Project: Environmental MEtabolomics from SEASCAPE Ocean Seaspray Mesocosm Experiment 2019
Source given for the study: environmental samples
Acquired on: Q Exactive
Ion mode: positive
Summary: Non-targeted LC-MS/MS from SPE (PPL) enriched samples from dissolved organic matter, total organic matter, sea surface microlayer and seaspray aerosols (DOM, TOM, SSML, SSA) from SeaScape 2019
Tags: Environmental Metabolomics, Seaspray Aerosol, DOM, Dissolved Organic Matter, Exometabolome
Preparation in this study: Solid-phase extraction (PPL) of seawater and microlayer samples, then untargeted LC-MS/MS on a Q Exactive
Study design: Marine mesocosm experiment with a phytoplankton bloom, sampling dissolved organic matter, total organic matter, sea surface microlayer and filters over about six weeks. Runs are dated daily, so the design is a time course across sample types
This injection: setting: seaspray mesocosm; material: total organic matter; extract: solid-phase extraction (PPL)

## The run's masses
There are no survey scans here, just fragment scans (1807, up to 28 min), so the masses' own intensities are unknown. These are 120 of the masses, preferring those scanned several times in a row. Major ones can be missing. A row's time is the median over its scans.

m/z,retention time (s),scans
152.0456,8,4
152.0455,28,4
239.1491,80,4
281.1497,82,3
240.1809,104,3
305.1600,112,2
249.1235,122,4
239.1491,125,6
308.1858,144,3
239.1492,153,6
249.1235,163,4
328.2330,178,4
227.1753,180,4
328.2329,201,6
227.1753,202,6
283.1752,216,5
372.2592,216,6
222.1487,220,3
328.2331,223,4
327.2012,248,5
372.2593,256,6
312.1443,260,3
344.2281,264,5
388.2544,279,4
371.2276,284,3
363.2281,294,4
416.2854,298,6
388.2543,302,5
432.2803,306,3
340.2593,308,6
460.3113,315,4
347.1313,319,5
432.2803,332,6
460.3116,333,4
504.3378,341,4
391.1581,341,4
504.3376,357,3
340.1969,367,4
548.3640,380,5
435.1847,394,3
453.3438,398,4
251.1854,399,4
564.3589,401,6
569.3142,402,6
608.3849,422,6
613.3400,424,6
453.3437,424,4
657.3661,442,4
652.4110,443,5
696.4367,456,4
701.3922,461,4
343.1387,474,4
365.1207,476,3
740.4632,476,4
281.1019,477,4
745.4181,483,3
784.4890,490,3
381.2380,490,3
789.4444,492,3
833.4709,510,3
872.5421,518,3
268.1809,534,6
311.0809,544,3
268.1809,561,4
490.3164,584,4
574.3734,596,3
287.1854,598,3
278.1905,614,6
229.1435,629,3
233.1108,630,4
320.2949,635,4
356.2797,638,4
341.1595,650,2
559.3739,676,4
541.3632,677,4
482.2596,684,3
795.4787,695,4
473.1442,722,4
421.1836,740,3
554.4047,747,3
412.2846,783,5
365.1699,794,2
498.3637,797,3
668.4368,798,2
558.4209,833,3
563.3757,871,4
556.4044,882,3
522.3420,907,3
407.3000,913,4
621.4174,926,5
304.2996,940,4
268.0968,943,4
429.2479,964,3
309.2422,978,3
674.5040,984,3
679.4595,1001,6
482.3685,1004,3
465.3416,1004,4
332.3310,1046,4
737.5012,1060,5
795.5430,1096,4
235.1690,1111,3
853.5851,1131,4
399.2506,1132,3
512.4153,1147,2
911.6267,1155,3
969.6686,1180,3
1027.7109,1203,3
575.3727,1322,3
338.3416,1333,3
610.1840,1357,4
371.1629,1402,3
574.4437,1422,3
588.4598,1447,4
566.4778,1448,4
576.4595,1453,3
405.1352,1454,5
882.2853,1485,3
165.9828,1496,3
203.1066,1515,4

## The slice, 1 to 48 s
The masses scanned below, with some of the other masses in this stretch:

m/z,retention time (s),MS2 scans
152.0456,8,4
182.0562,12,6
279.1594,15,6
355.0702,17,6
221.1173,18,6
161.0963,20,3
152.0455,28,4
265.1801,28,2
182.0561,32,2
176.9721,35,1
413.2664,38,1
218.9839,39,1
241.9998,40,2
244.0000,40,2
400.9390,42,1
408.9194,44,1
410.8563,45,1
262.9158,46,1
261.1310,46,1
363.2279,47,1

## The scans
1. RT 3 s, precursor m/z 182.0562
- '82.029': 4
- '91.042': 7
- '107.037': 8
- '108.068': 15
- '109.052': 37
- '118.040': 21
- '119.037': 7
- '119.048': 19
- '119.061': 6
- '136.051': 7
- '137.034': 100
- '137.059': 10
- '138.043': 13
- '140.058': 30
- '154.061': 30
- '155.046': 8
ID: C7H8N3O3+; most likely C7H7N3O3 as [M+H]+. No structure assigned. Confidence 0.97.
Chance of each structure for C7H7N3O3 [M+H]+: 0.05 N-(4-nitroanilino)formamide, O=CNNc1ccc([N+](=O)[O-])cc1 | 0.05 N-(2-nitroanilino)formamide, O=CNNc1ccccc1[N+](=O)[O-] | 0.90 not listed
Peak assignments: 82.029 = C4H4NO+ | 108.068 = C6H8N2+• | 109.052 = C6H7NO+• | 118.040 = C6H4N3+ (CH2O2 + H2O lost) | 119.048 = C6H5N3+• | 136.051 = C6H6N3O+ (CH2O2 lost) | 137.034 = C6H5N2O2+ (CH3NO lost) | 137.059 = C6H7N3O+• | 138.043 = C6H6N2O2+• | 140.058 = C6H8N2O2+• | 154.061 = C6H8N3O2+ (CO lost) | 155.046 = C6H7N2O3+ (HCN lost)

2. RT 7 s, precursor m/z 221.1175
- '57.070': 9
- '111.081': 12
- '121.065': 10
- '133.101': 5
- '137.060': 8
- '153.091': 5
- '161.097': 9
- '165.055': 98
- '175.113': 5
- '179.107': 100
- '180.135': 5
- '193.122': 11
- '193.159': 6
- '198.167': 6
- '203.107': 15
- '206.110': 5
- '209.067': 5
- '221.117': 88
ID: The ion is C13H17O3+. Confidence 1.00.
Peak assignments: 57.070 = C4H9+ | 111.081 = C7H11O+ | 121.065 = C8H9O+ | 133.101 = C10H13+ (C3H4O3 lost) | 137.060 = C8H9O2+ (C5H8O lost) | 153.091 = C9H13O2+ (C4H4O lost) | 161.097 = C11H13O+ (C2H4O2 lost) | 165.055 = C9H9O3+ (C4H8 lost) | 179.107 = C11H15O2+ (C2H2O lost) | 193.122 = C12H17O2+ (CO lost) | 203.107 = C13H15O2+ (H2O lost) | 221.117 = precursor

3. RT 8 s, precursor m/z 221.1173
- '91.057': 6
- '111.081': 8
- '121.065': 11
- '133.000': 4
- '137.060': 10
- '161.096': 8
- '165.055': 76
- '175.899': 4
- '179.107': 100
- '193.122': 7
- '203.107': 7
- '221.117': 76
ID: The ion is C13H17O3+. Confidence 1.00.
Peak assignments: 111.081 = C7H11O+ | 121.065 = C8H9O+ | 137.060 = C8H9O2+ (C5H8O lost) | 161.096 = C11H13O+ (C2H4O2 lost) | 165.055 = C9H9O3+ (C4H8 lost) | 179.107 = C11H15O2+ (C2H2O lost) | 193.122 = C12H17O2+ (CO lost) | 203.107 = C13H15O2+ (H2O lost) | 221.117 = precursor

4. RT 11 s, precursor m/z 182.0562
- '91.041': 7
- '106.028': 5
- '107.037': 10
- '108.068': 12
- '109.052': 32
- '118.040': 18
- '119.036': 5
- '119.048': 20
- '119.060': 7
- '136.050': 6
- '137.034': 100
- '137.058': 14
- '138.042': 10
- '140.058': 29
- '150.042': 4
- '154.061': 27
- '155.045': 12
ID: C7H8N3O3+; most likely C7H7N3O3 as [M+H]+. No structure assigned. Confidence 0.97. Likely class: Benzene and substituted derivatives.
Chance of each structure for C7H7N3O3 [M+H]+: 0.05 N-(4-nitroanilino)formamide, O=CNNc1ccc([N+](=O)[O-])cc1 | 0.05 N-(2-nitroanilino)formamide, O=CNNc1ccccc1[N+](=O)[O-] | 0.90 not listed
Peak assignments: 106.028 = C6H4NO+ (CH4N2O2 lost) | 108.068 = C6H8N2+• | 109.052 = C6H7NO+• | 118.040 = C6H4N3+ (CH2O2 + H2O lost) | 119.048 = C6H5N3+• | 136.050 = C6H6N3O+ (CH2O2 lost) | 137.034 = C6H5N2O2+ (CH3NO lost) | 137.058 = C6H7N3O+• | 140.058 = C6H8N2O2+• | 154.061 = C6H8N3O2+ (CO lost) | 155.045 = C6H7N2O3+ (HCN lost)

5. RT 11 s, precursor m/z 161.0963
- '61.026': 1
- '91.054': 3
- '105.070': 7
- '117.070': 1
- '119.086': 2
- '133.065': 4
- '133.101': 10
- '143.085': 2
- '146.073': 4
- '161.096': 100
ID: The ion is C11H13O+. Confidence 1.00.
Peak assignments: 91.054 = C7H7+ (C4H6O lost) | 105.070 = C8H9+ (C3H4O lost) | 117.070 = C9H9+ (C2H4O lost) | 119.086 = C9H11+ (C2H2O lost) | 133.065 = C9H9O+ (C2H4 lost) | 133.101 = C10H13+ (CO lost) | 143.085 = C11H11+ (H2O lost) | 146.073 = C10H10O+• | 161.096 = precursor

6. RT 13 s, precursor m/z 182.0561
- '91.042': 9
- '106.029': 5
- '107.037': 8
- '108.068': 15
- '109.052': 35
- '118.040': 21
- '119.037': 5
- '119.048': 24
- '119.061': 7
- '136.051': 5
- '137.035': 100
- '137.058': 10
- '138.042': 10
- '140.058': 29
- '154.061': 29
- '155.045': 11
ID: C7H8N3O3+; most likely C7H7N3O3 as [M+H]+. No structure assigned. Confidence 0.97. Likely class: Benzene and substituted derivatives.
Chance of each structure for C7H7N3O3 [M+H]+: 0.05 N-(4-nitroanilino)formamide, O=CNNc1ccc([N+](=O)[O-])cc1 | 0.05 N-(2-nitroanilino)formamide, O=CNNc1ccccc1[N+](=O)[O-] | 0.90 not listed
Peak assignments: 106.029 = C6H4NO+ (CH4N2O2 lost) | 108.068 = C6H8N2+• | 109.052 = C6H7NO+• | 118.040 = C6H4N3+ (CH2O2 + H2O lost) | 119.048 = C6H5N3+• | 136.051 = C6H6N3O+ (CH2O2 lost) | 137.035 = C6H5N2O2+ (CH3NO lost) | 137.058 = C6H7N3O+• | 140.058 = C6H8N2O2+• | 154.061 = C6H8N3O2+ (CO lost) | 155.045 = C6H7N2O3+ (HCN lost)

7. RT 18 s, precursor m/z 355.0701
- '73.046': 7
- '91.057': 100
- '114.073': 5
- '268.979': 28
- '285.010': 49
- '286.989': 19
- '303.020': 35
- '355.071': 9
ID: Likely siloxane background ion. This scan alone may not settle the call. Confidence 0.93.

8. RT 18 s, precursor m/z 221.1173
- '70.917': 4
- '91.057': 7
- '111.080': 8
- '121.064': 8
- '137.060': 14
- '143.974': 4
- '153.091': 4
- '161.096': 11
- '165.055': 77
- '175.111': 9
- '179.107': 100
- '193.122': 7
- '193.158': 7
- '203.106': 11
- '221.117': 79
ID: The ion is C13H17O3+. Confidence 1.00.
Peak assignments: 111.080 = C7H11O+ | 121.064 = C8H9O+ | 137.060 = C8H9O2+ (C5H8O lost) | 153.091 = C9H13O2+ (C4H4O lost) | 161.096 = C11H13O+ (C2H4O2 lost) | 165.055 = C9H9O3+ (C4H8 lost) | 175.111 = C12H15O+ (CH2O2 lost) | 179.107 = C11H15O2+ (C2H2O lost) | 193.122 = C12H17O2+ (CO lost) | 203.106 = C13H15O2+ (H2O lost) | 221.117 = precursor

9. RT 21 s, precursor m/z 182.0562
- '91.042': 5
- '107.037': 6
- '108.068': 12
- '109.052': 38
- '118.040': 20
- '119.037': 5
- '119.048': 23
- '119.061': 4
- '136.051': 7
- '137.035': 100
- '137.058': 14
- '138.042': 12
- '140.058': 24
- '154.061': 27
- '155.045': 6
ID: C7H8N3O3+; most likely C7H7N3O3 as [M+H]+. No structure assigned. Confidence 0.97.
Chance of each structure for C7H7N3O3 [M+H]+: 0.05 N-(4-nitroanilino)formamide, O=CNNc1ccc([N+](=O)[O-])cc1 | 0.05 N-(2-nitroanilino)formamide, O=CNNc1ccccc1[N+](=O)[O-] | 0.90 not listed
Peak assignments: 108.068 = C6H8N2+• | 109.052 = C6H7NO+• | 118.040 = C6H4N3+ (CH2O2 + H2O lost) | 119.048 = C6H5N3+• | 136.051 = C6H6N3O+ (CH2O2 lost) | 137.035 = C6H5N2O2+ (CH3NO lost) | 137.058 = C6H7N3O+• | 138.042 = C6H6N2O2+• | 140.058 = C6H8N2O2+• | 154.061 = C6H8N3O2+ (CO lost) | 155.045 = C6H7N2O3+ (HCN lost)

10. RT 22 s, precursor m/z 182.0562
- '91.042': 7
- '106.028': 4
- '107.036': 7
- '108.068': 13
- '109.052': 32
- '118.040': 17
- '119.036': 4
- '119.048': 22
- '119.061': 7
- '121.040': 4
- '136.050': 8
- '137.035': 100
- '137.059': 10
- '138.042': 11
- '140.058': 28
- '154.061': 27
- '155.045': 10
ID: C7H8N3O3+; most likely C7H7N3O3 as [M+H]+. No structure assigned. Confidence 0.97.
Chance of each structure for C7H7N3O3 [M+H]+: 0.05 N-(4-nitroanilino)formamide, O=CNNc1ccc([N+](=O)[O-])cc1 | 0.05 N-(2-nitroanilino)formamide, O=CNNc1ccccc1[N+](=O)[O-] | 0.90 not listed
Peak assignments: 106.028 = C6H4NO+ (CH4N2O2 lost) | 108.068 = C6H8N2+• | 109.052 = C6H7NO+• | 118.040 = C6H4N3+ (CH2O2 + H2O lost) | 119.048 = C6H5N3+• | 121.040 = C6H5N2O+ (CH3NO2 lost) | 136.050 = C6H6N3O+ (CH2O2 lost) | 137.035 = C6H5N2O2+ (CH3NO lost) | 138.042 = C6H6N2O2+• | 140.058 = C6H8N2O2+• | 154.061 = C6H8N3O2+ (CO lost) | 155.045 = C6H7N2O3+ (HCN lost)

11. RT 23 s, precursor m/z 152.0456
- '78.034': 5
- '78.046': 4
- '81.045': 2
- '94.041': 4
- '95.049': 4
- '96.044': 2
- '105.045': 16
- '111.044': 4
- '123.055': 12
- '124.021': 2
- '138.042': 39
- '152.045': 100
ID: The ion is C6H6N3O2+.

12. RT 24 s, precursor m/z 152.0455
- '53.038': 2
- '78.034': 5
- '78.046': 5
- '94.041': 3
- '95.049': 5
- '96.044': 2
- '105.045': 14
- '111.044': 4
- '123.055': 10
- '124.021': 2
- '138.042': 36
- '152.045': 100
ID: The ion is C6H6N3O2+.

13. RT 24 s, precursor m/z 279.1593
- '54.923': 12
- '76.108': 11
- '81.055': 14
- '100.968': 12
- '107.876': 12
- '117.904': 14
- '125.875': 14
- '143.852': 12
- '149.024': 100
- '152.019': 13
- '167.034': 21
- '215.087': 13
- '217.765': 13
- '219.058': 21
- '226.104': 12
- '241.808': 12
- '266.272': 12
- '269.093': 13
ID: The ion is C16H23O4+.

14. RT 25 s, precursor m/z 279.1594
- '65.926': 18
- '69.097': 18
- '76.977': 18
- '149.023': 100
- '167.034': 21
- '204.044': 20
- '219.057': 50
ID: C16H23O4+; most likely C16H22O4 as [M+H]+. No structure assigned.

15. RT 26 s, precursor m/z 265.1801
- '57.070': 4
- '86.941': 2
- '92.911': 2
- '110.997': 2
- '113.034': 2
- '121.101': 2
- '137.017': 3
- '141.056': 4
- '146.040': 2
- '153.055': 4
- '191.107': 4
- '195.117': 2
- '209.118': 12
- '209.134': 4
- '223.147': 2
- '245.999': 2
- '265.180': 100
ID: Tentative composition C16H25O3+. Confidence 0.61.
Chance of each structure for C16H24O3 [M+H]+: 0.13 Methyl 3,5-di-tert-butyl-4-hydroxybenzoate, COC(=O)c1cc(C(C)(C)C)c(O)c(C(C)(C)C)c1 | 0.87 not listed
Peak assignments: 57.070 = C4H9+ | 121.101 = C9H13+ | 153.055 = C8H9O3+ | 191.107 = C12H15O2+ (C4H10O lost) | 195.117 = C15H15+ | 209.118 = C12H17O3+ (C4H8 lost) | 265.180 = precursor

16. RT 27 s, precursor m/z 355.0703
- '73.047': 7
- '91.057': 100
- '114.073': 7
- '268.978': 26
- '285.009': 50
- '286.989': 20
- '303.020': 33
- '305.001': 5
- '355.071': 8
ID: Likely siloxane background ion. This scan alone may not settle the call. Confidence 0.93.

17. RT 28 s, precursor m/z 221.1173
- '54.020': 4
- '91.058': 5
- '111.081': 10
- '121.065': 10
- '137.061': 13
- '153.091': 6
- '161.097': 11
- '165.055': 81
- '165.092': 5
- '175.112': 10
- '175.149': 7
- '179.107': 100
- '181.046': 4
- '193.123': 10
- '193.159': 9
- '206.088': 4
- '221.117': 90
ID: C13H17O3+; most likely C13H16O3 as [M+H]+. No structure assigned. This scan alone may not settle the call. Confidence 0.81.
Peak assignments: 111.081 = C7H11O+ | 121.065 = C8H9O+ | 153.091 = C9H13O2+ (C4H4O lost) | 165.055 = C9H9O3+ (C4H8 lost) | 165.092 = C10H13O2+ (C3H4O lost) | 175.112 = C12H15O+ (CH2O2 lost) | 179.107 = C11H15O2+ (C2H2O lost) | 221.117 = precursor

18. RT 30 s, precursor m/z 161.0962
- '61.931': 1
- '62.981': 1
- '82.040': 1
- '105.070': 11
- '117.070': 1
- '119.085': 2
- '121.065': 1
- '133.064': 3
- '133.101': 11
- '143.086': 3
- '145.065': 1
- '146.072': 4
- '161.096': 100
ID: The ion is C11H13O+. Confidence 1.00.
Peak assignments: 105.070 = C8H9+ (C3H4O lost) | 117.070 = C9H9+ (C2H4O lost) | 119.085 = C9H11+ (C2H2O lost) | 121.065 = C8H9O+ (C3H4 lost) | 133.064 = C9H9O+ (C2H4 lost) | 133.101 = C10H13+ (CO lost) | 143.086 = C11H11+ (H2O lost) | 145.065 = C10H9O+ (CH4 lost) | 146.072 = C10H10O+• | 161.096 = precursor

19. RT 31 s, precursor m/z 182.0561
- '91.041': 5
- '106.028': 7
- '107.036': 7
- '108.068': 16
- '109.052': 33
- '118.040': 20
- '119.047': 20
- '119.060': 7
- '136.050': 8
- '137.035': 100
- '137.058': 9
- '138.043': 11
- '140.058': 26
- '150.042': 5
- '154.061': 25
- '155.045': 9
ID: C7H8N3O3+; most likely C7H7N3O3 as [M+H]+. No structure assigned. Confidence 0.97. Likely class: Benzene and substituted derivatives.
Chance of each structure for C7H7N3O3 [M+H]+: 0.05 N-(4-nitroanilino)formamide, O=CNNc1ccc([N+](=O)[O-])cc1 | 0.05 N-(2-nitroanilino)formamide, O=CNNc1ccccc1[N+](=O)[O-] | 0.90 not listed
Peak assignments: 106.028 = C6H4NO+ (CH4N2O2 lost) | 108.068 = C6H8N2+• | 109.052 = C6H7NO+• | 118.040 = C6H4N3+ (CH2O2 + H2O lost) | 119.047 = C6H5N3+• | 136.050 = C6H6N3O+ (CH2O2 lost) | 137.035 = C6H5N2O2+ (CH3NO lost) | 138.043 = C6H6N2O2+• | 140.058 = C6H8N2O2+• | 154.061 = C6H8N3O2+ (CO lost) | 155.045 = C6H7N2O3+ (HCN lost)

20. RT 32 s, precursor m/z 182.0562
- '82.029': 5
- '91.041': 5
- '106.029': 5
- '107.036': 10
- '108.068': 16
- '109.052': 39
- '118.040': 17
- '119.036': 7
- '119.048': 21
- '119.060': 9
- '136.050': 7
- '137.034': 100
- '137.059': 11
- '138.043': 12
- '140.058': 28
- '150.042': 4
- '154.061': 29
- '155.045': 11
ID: C7H8N3O3+; most likely C7H7N3O3 as [M+H]+. No structure assigned. Confidence 0.97.
Chance of each structure for C7H7N3O3 [M+H]+: 0.05 N-(4-nitroanilino)formamide, O=CNNc1ccc([N+](=O)[O-])cc1 | 0.05 N-(2-nitroanilino)formamide, O=CNNc1ccccc1[N+](=O)[O-] | 0.90 not listed
Peak assignments: 82.029 = C4H4NO+ | 106.029 = C6H4NO+ (CH4N2O2 lost) | 107.036 = C6H5NO+• | 108.068 = C6H8N2+• | 109.052 = C6H7NO+• | 118.040 = C6H4N3+ (CH2O2 + H2O lost) | 119.048 = C6H5N3+• | 136.050 = C6H6N3O+ (CH2O2 lost) | 137.034 = C6H5N2O2+ (CH3NO lost) | 137.059 = C6H7N3O+• | 138.043 = C6H6N2O2+• | 140.058 = C6H8N2O2+• | 154.061 = C6H8N3O2+ (CO lost) | 155.045 = C6H7N2O3+ (HCN lost)

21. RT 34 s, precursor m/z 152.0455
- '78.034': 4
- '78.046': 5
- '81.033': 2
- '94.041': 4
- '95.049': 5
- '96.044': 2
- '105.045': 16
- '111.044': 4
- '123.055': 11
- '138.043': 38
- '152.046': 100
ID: The ion is C6H6N3O2+.

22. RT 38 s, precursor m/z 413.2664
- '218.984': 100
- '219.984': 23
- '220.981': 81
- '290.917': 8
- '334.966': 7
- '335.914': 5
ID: The ion is C24H38NaO4+. This scan alone may not settle the call. Much of the strong signal is not assigned to this ion.

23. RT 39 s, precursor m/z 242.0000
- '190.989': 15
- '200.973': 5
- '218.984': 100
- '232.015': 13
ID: Likely inorganic or metal-containing ion. Confidence 0.80.

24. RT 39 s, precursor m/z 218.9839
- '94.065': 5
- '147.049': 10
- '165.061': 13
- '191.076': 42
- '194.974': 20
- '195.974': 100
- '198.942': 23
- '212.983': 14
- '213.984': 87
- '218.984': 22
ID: Likely inorganic or metal-containing ion. Confidence 0.80.

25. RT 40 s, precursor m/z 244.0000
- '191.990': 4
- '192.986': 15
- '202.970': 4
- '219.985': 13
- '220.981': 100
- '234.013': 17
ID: Likely inorganic or metal-containing ion. Confidence 0.80.

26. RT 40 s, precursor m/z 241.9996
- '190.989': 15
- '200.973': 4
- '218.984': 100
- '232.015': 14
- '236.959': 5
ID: Likely inorganic or metal-containing ion. Confidence 0.80.

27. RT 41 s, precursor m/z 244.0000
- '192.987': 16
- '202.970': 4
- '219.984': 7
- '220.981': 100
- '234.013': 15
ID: Likely inorganic or metal-containing ion. Confidence 0.80.

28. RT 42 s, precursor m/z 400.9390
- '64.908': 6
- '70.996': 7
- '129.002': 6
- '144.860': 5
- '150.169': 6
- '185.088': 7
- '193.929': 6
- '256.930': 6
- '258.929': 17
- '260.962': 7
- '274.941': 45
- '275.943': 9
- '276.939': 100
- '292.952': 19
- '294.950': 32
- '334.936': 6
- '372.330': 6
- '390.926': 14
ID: Likely inorganic or metal-containing ion. Confidence 0.80.

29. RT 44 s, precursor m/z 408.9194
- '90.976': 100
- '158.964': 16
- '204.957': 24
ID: Likely inorganic or metal-containing ion. Confidence 0.80.

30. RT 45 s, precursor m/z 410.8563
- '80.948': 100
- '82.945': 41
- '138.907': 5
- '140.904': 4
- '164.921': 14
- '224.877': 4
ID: Likely inorganic or metal-containing ion. Confidence 0.80.

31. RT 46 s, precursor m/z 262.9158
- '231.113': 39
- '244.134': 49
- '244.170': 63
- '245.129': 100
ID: Likely inorganic or metal-containing ion. This scan alone may not settle the call. Confidence 0.78.

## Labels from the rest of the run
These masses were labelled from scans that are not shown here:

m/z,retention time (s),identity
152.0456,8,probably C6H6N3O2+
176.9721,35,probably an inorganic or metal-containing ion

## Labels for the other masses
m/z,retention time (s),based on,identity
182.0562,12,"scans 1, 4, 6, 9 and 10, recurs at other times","probably C7H7N3O3 [M+H]+ (perhaps background, or a peak's tail)"
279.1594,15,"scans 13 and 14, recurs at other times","probably C16H22O4 [M+H]+ (perhaps background, or a peak's tail)"
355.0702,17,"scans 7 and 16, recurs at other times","probably a siloxane background ion (perhaps background, or a peak's tail)"
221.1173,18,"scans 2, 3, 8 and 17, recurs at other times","probably C13H16O3 [M+H]+ (perhaps background, or a peak's tail)"
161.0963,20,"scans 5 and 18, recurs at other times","C11H13O+ (perhaps background, or a peak's tail)"
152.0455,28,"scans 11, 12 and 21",probably C6H6N3O2+
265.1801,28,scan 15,tentatively C16H25O3+
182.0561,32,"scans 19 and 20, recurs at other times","probably C7H7N3O3 [M+H]+ (perhaps background, or a peak's tail)"
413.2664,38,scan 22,probably C24H38NaO4+ (the spectrum may be mixed)
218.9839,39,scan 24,probably an inorganic or metal-containing ion
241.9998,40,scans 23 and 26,probably an inorganic or metal-containing ion
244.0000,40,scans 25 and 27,probably an inorganic or metal-containing ion
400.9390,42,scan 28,probably an inorganic or metal-containing ion
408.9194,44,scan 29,probably an inorganic or metal-containing ion
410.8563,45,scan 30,probably an inorganic or metal-containing ion
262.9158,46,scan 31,probably an inorganic or metal-containing ion
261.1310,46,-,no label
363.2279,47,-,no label